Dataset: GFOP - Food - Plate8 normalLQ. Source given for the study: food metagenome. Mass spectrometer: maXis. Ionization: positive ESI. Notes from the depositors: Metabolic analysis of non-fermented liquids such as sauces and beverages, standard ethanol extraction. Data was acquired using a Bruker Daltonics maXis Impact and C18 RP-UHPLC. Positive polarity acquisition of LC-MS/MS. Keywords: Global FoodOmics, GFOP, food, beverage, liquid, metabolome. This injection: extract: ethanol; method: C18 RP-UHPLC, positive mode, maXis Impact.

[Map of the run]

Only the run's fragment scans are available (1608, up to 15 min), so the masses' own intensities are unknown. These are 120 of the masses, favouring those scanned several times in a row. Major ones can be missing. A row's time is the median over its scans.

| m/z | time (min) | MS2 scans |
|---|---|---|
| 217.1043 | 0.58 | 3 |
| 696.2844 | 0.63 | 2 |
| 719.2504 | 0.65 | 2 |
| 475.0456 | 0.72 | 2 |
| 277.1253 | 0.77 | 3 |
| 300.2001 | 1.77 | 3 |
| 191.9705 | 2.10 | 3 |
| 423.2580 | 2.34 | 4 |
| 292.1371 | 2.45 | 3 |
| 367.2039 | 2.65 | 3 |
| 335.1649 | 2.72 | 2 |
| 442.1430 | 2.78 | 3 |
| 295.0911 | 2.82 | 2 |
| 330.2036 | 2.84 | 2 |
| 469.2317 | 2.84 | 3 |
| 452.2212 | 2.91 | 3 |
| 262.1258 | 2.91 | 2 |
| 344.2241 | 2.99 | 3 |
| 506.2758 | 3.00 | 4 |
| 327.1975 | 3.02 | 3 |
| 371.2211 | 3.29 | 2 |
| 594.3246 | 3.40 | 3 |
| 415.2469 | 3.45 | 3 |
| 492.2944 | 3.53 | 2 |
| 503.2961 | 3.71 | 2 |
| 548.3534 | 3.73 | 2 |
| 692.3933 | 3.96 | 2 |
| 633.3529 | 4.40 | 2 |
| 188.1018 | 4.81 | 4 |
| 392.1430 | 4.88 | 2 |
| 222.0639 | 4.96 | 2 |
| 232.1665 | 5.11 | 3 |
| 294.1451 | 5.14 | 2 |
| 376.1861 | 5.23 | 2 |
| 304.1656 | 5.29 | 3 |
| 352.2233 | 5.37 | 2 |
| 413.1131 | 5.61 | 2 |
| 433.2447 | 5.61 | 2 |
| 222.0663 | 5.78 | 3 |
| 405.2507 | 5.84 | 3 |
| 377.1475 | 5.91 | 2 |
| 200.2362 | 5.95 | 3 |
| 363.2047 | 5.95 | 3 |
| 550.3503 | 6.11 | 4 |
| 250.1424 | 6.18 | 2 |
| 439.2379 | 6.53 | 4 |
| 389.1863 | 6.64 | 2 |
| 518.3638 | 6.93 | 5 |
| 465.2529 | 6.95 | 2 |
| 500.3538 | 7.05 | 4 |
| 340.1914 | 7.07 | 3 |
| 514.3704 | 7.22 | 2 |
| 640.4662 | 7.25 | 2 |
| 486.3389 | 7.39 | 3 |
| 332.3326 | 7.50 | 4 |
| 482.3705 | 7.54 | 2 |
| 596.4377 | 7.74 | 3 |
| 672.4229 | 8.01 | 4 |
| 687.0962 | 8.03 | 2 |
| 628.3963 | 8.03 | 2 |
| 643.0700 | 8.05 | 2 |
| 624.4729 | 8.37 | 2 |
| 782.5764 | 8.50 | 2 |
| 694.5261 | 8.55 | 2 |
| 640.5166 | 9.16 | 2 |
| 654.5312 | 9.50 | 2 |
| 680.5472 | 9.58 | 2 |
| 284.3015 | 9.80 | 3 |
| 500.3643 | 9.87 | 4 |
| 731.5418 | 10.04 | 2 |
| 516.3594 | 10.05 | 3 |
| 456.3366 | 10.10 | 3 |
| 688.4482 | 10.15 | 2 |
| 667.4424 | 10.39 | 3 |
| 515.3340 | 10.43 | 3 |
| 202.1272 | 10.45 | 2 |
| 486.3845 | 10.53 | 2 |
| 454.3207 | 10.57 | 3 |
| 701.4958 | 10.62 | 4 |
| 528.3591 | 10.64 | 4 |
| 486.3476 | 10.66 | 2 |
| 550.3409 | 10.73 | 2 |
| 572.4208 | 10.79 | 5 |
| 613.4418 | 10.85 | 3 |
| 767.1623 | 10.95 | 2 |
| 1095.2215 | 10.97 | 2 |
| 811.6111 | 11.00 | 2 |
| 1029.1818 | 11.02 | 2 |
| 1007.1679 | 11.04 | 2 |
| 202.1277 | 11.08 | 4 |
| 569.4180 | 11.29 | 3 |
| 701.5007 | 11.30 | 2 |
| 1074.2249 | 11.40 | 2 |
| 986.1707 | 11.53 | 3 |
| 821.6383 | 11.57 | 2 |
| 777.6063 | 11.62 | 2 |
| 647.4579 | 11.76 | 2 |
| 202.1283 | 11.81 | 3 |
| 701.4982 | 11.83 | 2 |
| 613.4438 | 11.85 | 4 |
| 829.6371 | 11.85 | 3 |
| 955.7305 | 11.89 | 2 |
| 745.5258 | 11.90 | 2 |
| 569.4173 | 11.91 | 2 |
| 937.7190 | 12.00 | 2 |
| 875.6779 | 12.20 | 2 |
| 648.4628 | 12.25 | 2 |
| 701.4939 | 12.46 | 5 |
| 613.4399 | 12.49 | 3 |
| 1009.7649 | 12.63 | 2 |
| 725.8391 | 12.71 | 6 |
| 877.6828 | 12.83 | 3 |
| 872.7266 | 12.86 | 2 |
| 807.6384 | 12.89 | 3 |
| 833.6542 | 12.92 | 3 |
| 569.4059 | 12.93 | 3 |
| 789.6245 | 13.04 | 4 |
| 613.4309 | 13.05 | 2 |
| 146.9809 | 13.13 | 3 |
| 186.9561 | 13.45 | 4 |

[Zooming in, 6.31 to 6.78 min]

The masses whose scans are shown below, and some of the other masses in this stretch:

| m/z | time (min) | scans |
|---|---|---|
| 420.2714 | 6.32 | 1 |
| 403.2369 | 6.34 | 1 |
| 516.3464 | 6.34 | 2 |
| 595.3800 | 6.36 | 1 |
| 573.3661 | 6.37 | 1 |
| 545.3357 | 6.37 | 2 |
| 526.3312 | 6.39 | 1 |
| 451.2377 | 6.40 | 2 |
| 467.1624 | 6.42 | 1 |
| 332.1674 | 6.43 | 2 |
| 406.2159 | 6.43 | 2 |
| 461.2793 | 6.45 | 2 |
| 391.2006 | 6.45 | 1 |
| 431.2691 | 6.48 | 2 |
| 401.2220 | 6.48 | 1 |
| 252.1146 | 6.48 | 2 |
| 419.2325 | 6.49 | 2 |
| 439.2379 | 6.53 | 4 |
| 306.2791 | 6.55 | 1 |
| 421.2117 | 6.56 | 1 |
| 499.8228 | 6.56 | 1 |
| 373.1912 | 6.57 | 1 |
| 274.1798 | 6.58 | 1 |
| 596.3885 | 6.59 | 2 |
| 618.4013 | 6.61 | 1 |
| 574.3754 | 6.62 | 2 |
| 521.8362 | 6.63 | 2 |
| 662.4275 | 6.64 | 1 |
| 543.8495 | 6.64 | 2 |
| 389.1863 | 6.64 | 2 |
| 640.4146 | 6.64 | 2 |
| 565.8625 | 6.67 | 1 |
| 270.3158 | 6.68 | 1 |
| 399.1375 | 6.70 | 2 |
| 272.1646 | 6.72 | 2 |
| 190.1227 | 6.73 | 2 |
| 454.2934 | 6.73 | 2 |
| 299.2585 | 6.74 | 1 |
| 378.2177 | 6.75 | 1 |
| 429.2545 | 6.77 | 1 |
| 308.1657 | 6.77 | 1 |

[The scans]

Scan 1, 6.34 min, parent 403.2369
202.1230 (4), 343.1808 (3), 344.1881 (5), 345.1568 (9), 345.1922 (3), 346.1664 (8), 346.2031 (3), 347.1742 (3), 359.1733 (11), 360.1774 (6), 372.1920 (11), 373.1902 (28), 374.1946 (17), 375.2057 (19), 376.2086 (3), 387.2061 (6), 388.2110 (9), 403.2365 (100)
Mass differences fit C2H4 to 375.2057, C4H8 to 347.1742. Formula: undetermined. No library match.

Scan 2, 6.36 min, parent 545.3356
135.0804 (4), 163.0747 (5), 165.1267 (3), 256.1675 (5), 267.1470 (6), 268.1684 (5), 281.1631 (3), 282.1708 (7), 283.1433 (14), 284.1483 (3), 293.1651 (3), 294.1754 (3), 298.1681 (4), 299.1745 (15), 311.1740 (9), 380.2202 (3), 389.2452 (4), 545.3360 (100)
Ranked ion formulas (unconfirmed): C27H50N2O7P+, score 0.77. If right, neutral C27H49N2O7P, [M+H]+. Under C27H50N2O7P+: peaks explained: 389.2452 C20H38O5P+, 311.1740 C12H28N2O5P+, 282.1708 C15H24NO4+, 267.1470 C10H24N2O4P+, 256.1675 C10H27NO4P+, 165.1267 C11H17O+, 163.0747 C10H11O2+, 135.0804 C9H11O+. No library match.

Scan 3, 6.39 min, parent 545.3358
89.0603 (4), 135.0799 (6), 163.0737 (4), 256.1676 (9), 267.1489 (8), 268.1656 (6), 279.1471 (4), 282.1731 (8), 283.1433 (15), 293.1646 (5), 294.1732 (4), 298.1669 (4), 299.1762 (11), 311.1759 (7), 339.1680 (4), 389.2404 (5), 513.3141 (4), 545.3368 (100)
Ranked ion formulas (unconfirmed): C27H50N2O7P+, score 0.69. If right, neutral C27H49N2O7P, [M+H]+. Under C27H50N2O7P+: fragments: 389.2404 C15H38N2O7P+, 339.1680 C13H28N2O6P+, 311.1759 C17H28O3P+, 279.1471 C11H24N2O4P+, 268.1656 C11H27NO4P+, 267.1489 C17H19N2O+, 256.1676 C10H27NO4P+, 135.0799 C9H11O+. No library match.

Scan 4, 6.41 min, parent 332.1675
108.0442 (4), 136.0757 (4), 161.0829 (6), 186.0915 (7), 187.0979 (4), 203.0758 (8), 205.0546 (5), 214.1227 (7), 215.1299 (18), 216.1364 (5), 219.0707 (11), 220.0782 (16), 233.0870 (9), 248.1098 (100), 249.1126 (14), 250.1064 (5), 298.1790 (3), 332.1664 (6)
Ranked ion formulas (unconfirmed): C19H26NO2S+, score 0.36. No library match.

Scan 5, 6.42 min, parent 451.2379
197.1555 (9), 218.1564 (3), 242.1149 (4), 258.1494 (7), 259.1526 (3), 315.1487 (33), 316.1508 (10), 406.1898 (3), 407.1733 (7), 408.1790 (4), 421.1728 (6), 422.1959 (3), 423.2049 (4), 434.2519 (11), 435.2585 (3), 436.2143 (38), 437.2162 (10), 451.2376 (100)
Mass differences fit C2H4 to 423.2049. Formula: undetermined. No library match.

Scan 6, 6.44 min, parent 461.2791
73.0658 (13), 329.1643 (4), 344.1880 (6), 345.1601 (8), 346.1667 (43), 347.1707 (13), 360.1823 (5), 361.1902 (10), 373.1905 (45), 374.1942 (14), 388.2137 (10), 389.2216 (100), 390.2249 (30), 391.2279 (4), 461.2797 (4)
Ranked ion formulas (unconfirmed): C29H37N2O3+, score 0.13. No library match.

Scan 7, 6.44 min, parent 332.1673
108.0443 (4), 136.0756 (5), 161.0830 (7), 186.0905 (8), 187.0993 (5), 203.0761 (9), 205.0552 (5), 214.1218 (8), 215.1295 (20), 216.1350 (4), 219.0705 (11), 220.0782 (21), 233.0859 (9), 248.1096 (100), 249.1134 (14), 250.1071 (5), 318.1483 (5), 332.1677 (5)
Ranked ion formulas (unconfirmed): C19H26NO2S+, score 0.31. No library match.

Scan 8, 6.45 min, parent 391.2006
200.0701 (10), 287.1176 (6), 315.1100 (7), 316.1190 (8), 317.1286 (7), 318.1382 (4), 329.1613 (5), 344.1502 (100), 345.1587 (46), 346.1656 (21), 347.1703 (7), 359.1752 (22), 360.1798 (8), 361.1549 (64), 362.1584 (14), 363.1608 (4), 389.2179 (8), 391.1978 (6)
Mass differences fit CH4O to 359.1752, C2H6O to 345.1587. Ranked ion formulas (unconfirmed): C24H27N2O3+, score 0.18. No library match.

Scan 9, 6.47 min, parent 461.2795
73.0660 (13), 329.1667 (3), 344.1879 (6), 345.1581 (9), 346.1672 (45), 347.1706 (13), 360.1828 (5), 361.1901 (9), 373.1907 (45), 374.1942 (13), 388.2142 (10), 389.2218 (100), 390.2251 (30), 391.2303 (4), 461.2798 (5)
Ranked ion formulas (unconfirmed): C29H37N2O3+, score 0.25. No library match.

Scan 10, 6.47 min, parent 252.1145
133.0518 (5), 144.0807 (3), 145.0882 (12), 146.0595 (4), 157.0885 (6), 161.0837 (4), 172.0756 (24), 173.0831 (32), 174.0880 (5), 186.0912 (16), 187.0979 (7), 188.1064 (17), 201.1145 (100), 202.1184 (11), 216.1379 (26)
C14H19ClNO+; most likely C14H18ClNO as [M+H]+. No structure assigned.

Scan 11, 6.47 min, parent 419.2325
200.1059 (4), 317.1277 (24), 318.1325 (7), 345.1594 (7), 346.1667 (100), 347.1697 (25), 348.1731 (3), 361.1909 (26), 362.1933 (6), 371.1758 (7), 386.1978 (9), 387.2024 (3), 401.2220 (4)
Ranked ion formulas (unconfirmed): C26H31N2O3+, score 0.65. If right, neutral C26H30N2O3, [M+H]+. Under C26H31N2O3+: assigned product ions: 371.1758 C24H23N2O2+, 361.1909 C23H25N2O2+, 345.1594 C22H21N2O2+, 317.1277 C20H17N2O2+. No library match.

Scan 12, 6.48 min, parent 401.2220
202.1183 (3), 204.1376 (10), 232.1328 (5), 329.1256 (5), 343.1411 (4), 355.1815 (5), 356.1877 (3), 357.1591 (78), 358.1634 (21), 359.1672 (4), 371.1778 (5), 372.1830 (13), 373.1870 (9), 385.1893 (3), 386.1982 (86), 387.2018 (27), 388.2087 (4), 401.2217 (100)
Best ion formula, uncertain: C26H29N2O2+.
Peak assignments:
401.2217 precursor
386.1982 C25H26N2O2+•
385.1893 C25H25N2O2+ loss of CH4
372.1830 C24H24N2O2+•
357.1591 C23H21N2O2+ loss of C3H8
355.1815 C24H23N2O+ loss of C2H6O
232.1328 C14H18NO2+ loss of C12H11N
204.1376 C13H18NO+ loss of C13H11NO

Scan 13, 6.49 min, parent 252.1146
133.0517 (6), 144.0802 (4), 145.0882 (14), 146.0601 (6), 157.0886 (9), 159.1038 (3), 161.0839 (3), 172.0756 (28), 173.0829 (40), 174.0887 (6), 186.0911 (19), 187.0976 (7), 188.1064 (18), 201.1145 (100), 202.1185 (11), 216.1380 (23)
C14H19ClNO+; most likely C14H18ClNO as [M+H]+. No structure assigned.

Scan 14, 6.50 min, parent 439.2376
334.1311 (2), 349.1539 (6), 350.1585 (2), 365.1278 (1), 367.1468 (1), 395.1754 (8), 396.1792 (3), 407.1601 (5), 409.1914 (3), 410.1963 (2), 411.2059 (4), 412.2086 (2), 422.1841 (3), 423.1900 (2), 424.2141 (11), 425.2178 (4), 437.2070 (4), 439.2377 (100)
Tentatively CN1c2cc3c(cc2N=C(c2ccc(C(=O)O)cc2)c2ccccc21)C(C)(C)CCC3(C)C or a related isomer (C29H30N2O2, [M+H]+).

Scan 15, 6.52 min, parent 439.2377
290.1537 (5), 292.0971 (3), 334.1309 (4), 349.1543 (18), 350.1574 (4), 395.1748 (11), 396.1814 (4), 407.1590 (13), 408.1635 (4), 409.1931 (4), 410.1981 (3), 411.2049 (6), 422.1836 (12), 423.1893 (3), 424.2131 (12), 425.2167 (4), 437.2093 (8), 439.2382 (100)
Best ion formula, uncertain: C29H31N2O2+.

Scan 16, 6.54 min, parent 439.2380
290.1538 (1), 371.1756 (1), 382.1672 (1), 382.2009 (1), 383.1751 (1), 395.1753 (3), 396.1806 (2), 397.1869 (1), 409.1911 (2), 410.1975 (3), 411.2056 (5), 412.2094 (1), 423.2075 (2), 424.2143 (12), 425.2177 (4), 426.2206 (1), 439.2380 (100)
C29H31N2O2+; most likely C29H30N2O2 as [M+H]+. No structure assigned.
Peak assignments:
439.2380 precursor
424.2143 C28H28N2O2+•
423.2075 C28H27N2O2+ loss of CH4
411.2056 C27H27N2O2+ loss of C2H4
410.1975 C27H26N2O2+•
409.1911 C27H25N2O2+ loss of C2H6
395.1753 C26H23N2O2+ loss of C3H8
383.1751 C25H23N2O2+ loss of C4H8
371.1756 C24H23N2O2+ loss of C5H8
290.1538 C20H20NO+ loss of C9H11NO
Chance of each structure for C29H30N2O2 [M+H]+:
10% CN1c2cc3c(cc2N=C(c2ccc(C(=O)O)cc2)c2ccccc21)C(C)(C)CCC3(C)C
90% not listed

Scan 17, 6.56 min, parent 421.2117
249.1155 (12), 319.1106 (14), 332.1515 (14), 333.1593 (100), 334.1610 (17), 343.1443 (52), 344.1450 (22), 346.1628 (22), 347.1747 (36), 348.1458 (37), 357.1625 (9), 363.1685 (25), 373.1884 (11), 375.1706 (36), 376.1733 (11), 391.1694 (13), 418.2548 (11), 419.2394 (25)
Best ion formula, uncertain: C25H29N2O4+.
Peak assignments:
375.1706 C23H23N2O3+ loss of C2H6O
363.1685 C22H23N2O3+ loss of C3H6O
348.1458 C21H20N2O3+•
347.1747 C22H23N2O2+ loss of C3H6O2
343.1443 C22H19N2O2+
333.1593 C21H21N2O2+ loss of C4H8O2
332.1515 C21H20N2O2+•
249.1155 C17H15NO+•

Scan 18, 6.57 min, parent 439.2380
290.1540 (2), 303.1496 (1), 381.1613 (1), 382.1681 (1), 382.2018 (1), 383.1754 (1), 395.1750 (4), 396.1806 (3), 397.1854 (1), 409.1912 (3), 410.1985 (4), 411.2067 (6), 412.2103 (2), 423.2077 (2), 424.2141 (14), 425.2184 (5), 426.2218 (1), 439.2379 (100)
C29H31N2O2+; most likely C29H30N2O2 as [M+H]+. No structure assigned.
Peak assignments:
439.2379 precursor
424.2141 C28H28N2O2+•
423.2077 C28H27N2O2+ loss of CH4
411.2067 C27H27N2O2+ loss of C2H4
410.1985 C27H26N2O2+•
409.1912 C27H25N2O2+ loss of C2H6
395.1750 C26H23N2O2+ loss of C3H8
383.1754 C25H23N2O2+ loss of C4H8
381.1613 C25H21N2O2+ loss of C4H10
303.1496 C20H19N2O+ loss of C9H12O
290.1540 C20H20NO+ loss of C9H11NO
Chance of each structure for C29H30N2O2 [M+H]+:
10% CN1c2cc3c(cc2N=C(c2ccc(C(=O)O)cc2)c2ccccc21)C(C)(C)CCC3(C)C
90% not listed

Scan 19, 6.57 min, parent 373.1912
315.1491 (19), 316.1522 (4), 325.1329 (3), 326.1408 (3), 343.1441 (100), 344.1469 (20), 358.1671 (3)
Best ion formula, uncertain: C24H25N2O2+.
Peak assignments:
343.1441 C22H19N2O2+ loss of C2H6
315.1491 C21H19N2O+ loss of C3H6O

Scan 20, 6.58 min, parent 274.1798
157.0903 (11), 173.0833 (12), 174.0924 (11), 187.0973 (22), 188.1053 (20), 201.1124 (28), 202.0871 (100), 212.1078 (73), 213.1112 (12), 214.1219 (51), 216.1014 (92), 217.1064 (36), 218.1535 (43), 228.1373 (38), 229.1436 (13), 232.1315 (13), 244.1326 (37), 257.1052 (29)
Best ion formula, uncertain: C17H24NO2+.
Peak assignments:
244.1326 C15H18NO2+ loss of C2H6
228.1373 C15H18NO+ loss of C2H6O
218.1535 C14H20NO+ loss of C3H4O
216.1014 C13H14NO2+ loss of C4H10
214.1219 C14H16NO+ loss of C3H8O
212.1078 C14H14NO+
202.0871 C12H12NO2+ loss of C5H12
173.0833 C11H11NO+•

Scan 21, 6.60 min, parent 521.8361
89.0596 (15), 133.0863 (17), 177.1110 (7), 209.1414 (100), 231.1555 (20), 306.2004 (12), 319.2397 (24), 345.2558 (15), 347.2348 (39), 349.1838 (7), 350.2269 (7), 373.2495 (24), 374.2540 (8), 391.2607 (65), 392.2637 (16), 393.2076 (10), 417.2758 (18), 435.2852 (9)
Low-mass fragments fit 133.0863 C6H13O3+, 89.0596 C4H9O2+. Often a marker: 133.0863 (polyethylene glycol unit), 89.0596 (polyethylene glycol unit); isomers are possible. Formula: undetermined. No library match.

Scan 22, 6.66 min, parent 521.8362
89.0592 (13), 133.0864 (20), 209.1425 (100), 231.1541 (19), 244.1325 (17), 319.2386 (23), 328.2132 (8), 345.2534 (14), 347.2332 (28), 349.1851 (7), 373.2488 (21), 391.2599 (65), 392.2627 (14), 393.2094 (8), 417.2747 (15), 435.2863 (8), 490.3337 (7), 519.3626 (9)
Low-mass fragments fit 133.0864 C6H13O3+, 89.0592 C4H9O2+. Often a marker: 133.0864 (polyethylene glycol unit); isomers are possible. Formula: undetermined. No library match.

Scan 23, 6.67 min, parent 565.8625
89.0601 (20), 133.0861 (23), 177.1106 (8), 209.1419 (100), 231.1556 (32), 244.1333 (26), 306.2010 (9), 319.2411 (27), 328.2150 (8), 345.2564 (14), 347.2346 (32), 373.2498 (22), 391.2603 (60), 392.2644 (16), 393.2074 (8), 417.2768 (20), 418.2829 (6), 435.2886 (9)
Low-mass fragments fit 133.0861 C6H13O3+, 89.0601 C4H9O2+. Often a marker: 133.0861 (polyethylene glycol unit), 89.0601 (polyethylene glycol unit); isomers are possible. Formula: undetermined. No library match.

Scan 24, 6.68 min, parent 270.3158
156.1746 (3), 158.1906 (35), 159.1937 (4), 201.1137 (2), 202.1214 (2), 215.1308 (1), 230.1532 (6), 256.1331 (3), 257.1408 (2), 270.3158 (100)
Best ion formula, uncertain: C18H40N+. May be an in-source fragment.
Peak assignments:
270.3158 precursor
158.1906 C10H24N+ loss of C8H16
156.1746 C10H22N+ loss of C8H18

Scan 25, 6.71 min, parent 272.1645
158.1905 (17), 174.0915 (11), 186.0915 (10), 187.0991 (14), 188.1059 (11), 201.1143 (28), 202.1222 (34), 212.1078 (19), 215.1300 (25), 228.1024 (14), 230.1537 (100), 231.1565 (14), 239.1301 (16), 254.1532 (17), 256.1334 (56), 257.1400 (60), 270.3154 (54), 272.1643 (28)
C17H22NO2+; most likely C17H21NO2 as [M+H]+. No structure assigned.
Peak assignments:
272.1643 precursor
257.1400 C16H19NO2+•
256.1334 C16H18NO2+ loss of CH4
254.1532 C17H20NO+ loss of H2O
239.1301 C16H17NO+•
230.1537 C15H20NO+ loss of C2H2O
228.1024 C14H14NO2+ loss of C3H8
215.1300 C14H17NO+•
212.1078 C14H14NO+ loss of C3H8O
202.1222 C13H16NO+ loss of C4H6O
201.1143 C13H15NO+•
188.1059 C12H14NO+ loss of C5H8O
187.0991 C12H13NO+•
186.0915 C12H12NO+ loss of C5H10O
174.0915 C11H12NO+ loss of C6H10O

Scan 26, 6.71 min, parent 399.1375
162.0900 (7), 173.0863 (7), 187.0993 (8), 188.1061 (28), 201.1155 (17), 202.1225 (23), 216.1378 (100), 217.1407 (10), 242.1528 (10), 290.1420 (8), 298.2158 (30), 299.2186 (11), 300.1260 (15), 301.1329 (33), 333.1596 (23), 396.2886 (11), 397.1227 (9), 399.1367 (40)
Ranked ion formulas (unconfirmed): C21H23N2O4S+, score 0.61. If right, neutral C21H22N2O4S, [M+H]+. Under C21H23N2O4S+: peaks explained: 333.1596 C21H21N2O2+, 301.1329 C20H17N2O+, 242.1528 C16H20NO+, 216.1378 C14H18NO+, 202.1225 C13H16NO+, 188.1061 C12H14NO+. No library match.

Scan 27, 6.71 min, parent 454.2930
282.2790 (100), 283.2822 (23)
Tentatively GPNAE 16:0, CCCCCCCCCCCCCCCC(=O)NCCOP(=O)(O)OCC(O)CO or a related isomer (C21H44NO7P, [M+H]+). Class: Glycerophospholipids.
Peak assignments:
282.2790 C18H36NO+ loss of C3H9O6P

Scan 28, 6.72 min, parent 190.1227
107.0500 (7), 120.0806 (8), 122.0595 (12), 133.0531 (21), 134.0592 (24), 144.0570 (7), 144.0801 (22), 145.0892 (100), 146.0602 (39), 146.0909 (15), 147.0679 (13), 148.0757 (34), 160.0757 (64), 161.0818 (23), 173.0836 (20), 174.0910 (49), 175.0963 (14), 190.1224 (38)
C12H16NO+; most likely C12H15NO as [M+H]+. No structure assigned.
Peak assignments:
190.1224 precursor
174.0910 C11H12NO+ loss of CH4
160.0757 C10H10NO+ loss of C2H6
148.0757 C9H10NO+ loss of C3H6
147.0679 C9H9NO+•
146.0602 C9H8NO+ loss of C3H8
145.0892 C10H11N+•
144.0801 C10H10N+ loss of C2H6O
134.0592 C8H8NO+ loss of C4H8
133.0531 C8H7NO+•
122.0595 C7H8NO+ loss of C5H8
120.0806 C8H10N+ loss of C4H6O
107.0500 C7H7O+ loss of C5H9N
Chance of each structure for C12H15NO [M+H]+:
17% 2,2,4-trimethyl-1H-quinolin-6-ol, CC1=CC(C)(C)Nc2ccc(O)cc21
7% 2,2,4-trimethyl-1H-quinolin-7-ol, CC1=CC(C)(C)Nc2cc(O)ccc21
76% not listed

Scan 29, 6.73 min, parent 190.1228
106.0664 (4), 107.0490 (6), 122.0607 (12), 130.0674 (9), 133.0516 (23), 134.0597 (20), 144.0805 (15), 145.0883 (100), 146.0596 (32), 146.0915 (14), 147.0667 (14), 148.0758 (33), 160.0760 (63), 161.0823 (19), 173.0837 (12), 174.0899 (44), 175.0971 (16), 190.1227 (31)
C12H16NO+; most likely C12H15NO as [M+H]+. No structure assigned.
Peak assignments:
190.1227 precursor
160.0760 C10H10NO+ loss of C2H6
148.0758 C9H10NO+ loss of C3H6
146.0596 C9H8NO+ loss of C3H8
145.0883 C10H11N+•
144.0805 C10H10N+ loss of C2H6O
134.0597 C8H8NO+ loss of C4H8
133.0516 C8H7NO+•
122.0607 C7H8NO+ loss of C5H8
107.0490 C7H7O+ loss of C5H9N
Chance of each structure for C12H15NO [M+H]+:
17% 2,2,4-trimethyl-1H-quinolin-6-ol, CC1=CC(C)(C)Nc2ccc(O)cc21
7% 2,2,4-trimethyl-1H-quinolin-7-ol, CC1=CC(C)(C)Nc2cc(O)ccc21
76% not listed

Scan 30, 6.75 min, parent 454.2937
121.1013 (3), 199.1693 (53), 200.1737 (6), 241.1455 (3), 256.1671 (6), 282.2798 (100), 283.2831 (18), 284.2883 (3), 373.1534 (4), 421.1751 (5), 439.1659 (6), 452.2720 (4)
[M+H]+ of C21H44NO7P; probably GPNAE 16:0, CCCCCCCCCCCCCCCC(=O)NCCOP(=O)(O)OCC(O)CO or a near isomer. Class: Glycerophospholipids.
Peak assignments:
282.2798 C18H36NO+ loss of C3H9O6P
256.1671 C10H27NO4P+ loss of C11H18O3
199.1693 C12H23O2+
Chance of each structure for C21H44NO7P [M+H]+:
45% GPNAE 16:0, CCCCCCCCCCCCCCCC(=O)NCCOP(=O)(O)OCC(O)CO
55% not listed

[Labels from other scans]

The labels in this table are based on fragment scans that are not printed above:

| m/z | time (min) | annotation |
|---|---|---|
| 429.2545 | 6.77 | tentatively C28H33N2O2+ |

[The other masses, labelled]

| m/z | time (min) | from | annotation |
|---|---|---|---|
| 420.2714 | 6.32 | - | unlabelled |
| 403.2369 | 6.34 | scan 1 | unlabelled |
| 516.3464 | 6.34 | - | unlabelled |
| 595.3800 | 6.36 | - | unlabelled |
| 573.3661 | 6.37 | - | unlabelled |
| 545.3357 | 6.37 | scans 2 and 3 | unlabelled |
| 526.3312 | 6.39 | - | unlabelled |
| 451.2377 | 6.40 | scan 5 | unlabelled |
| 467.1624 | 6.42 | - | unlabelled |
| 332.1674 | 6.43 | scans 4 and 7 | unlabelled |
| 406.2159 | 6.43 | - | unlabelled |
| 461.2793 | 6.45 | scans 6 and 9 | unlabelled |
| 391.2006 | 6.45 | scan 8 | unlabelled |
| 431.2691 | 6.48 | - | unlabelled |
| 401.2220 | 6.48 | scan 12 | tentatively C26H29N2O2+ |
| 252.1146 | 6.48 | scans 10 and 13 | probably C14H18ClNO [M+H]+ |
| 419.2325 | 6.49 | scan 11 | unlabelled |
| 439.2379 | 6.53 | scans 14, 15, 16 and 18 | tentatively CN1c2cc3c(cc2N=C(c2ccc(C(=O)O)cc2)c2ccccc21)C(C)(C)CCC3(C)C or an isomer, C29H30N2O2 [M+H]+ |
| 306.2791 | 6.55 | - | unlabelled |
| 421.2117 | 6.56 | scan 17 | tentatively C25H29N2O4+ |
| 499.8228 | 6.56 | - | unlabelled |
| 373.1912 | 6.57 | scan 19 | tentatively C24H25N2O2+ |
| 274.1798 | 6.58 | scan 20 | tentatively C17H24NO2+ |
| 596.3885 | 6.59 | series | probably a PEG-type polymer or detergent, in a series 44.026 Da apart in neutral mass |
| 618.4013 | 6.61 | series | probably a PEG-type polymer or detergent, in a series 44.026 Da apart in neutral mass |
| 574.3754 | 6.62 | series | probably a PEG-type polymer or detergent, in a series 44.026 Da apart in neutral mass |
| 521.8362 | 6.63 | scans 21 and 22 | unlabelled |
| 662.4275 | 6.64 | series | probably a PEG-type polymer or detergent, in a series 44.026 Da apart in neutral mass |
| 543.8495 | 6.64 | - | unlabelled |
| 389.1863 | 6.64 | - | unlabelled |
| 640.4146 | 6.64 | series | probably a PEG-type polymer or detergent, in a series 44.026 Da apart in neutral mass |
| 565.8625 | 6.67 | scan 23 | unlabelled |
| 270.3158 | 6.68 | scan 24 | tentatively C18H40N+ |
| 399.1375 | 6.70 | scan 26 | unlabelled |
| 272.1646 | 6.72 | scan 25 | probably C17H21NO2 [M+H]+ |
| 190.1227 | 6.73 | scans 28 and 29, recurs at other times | probably C12H15NO [M+H]+ (perhaps background, or a peak's tail) |
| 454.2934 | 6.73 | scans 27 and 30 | likely GPNAE 16:0 or an isomer, C21H44NO7P [M+H]+ |
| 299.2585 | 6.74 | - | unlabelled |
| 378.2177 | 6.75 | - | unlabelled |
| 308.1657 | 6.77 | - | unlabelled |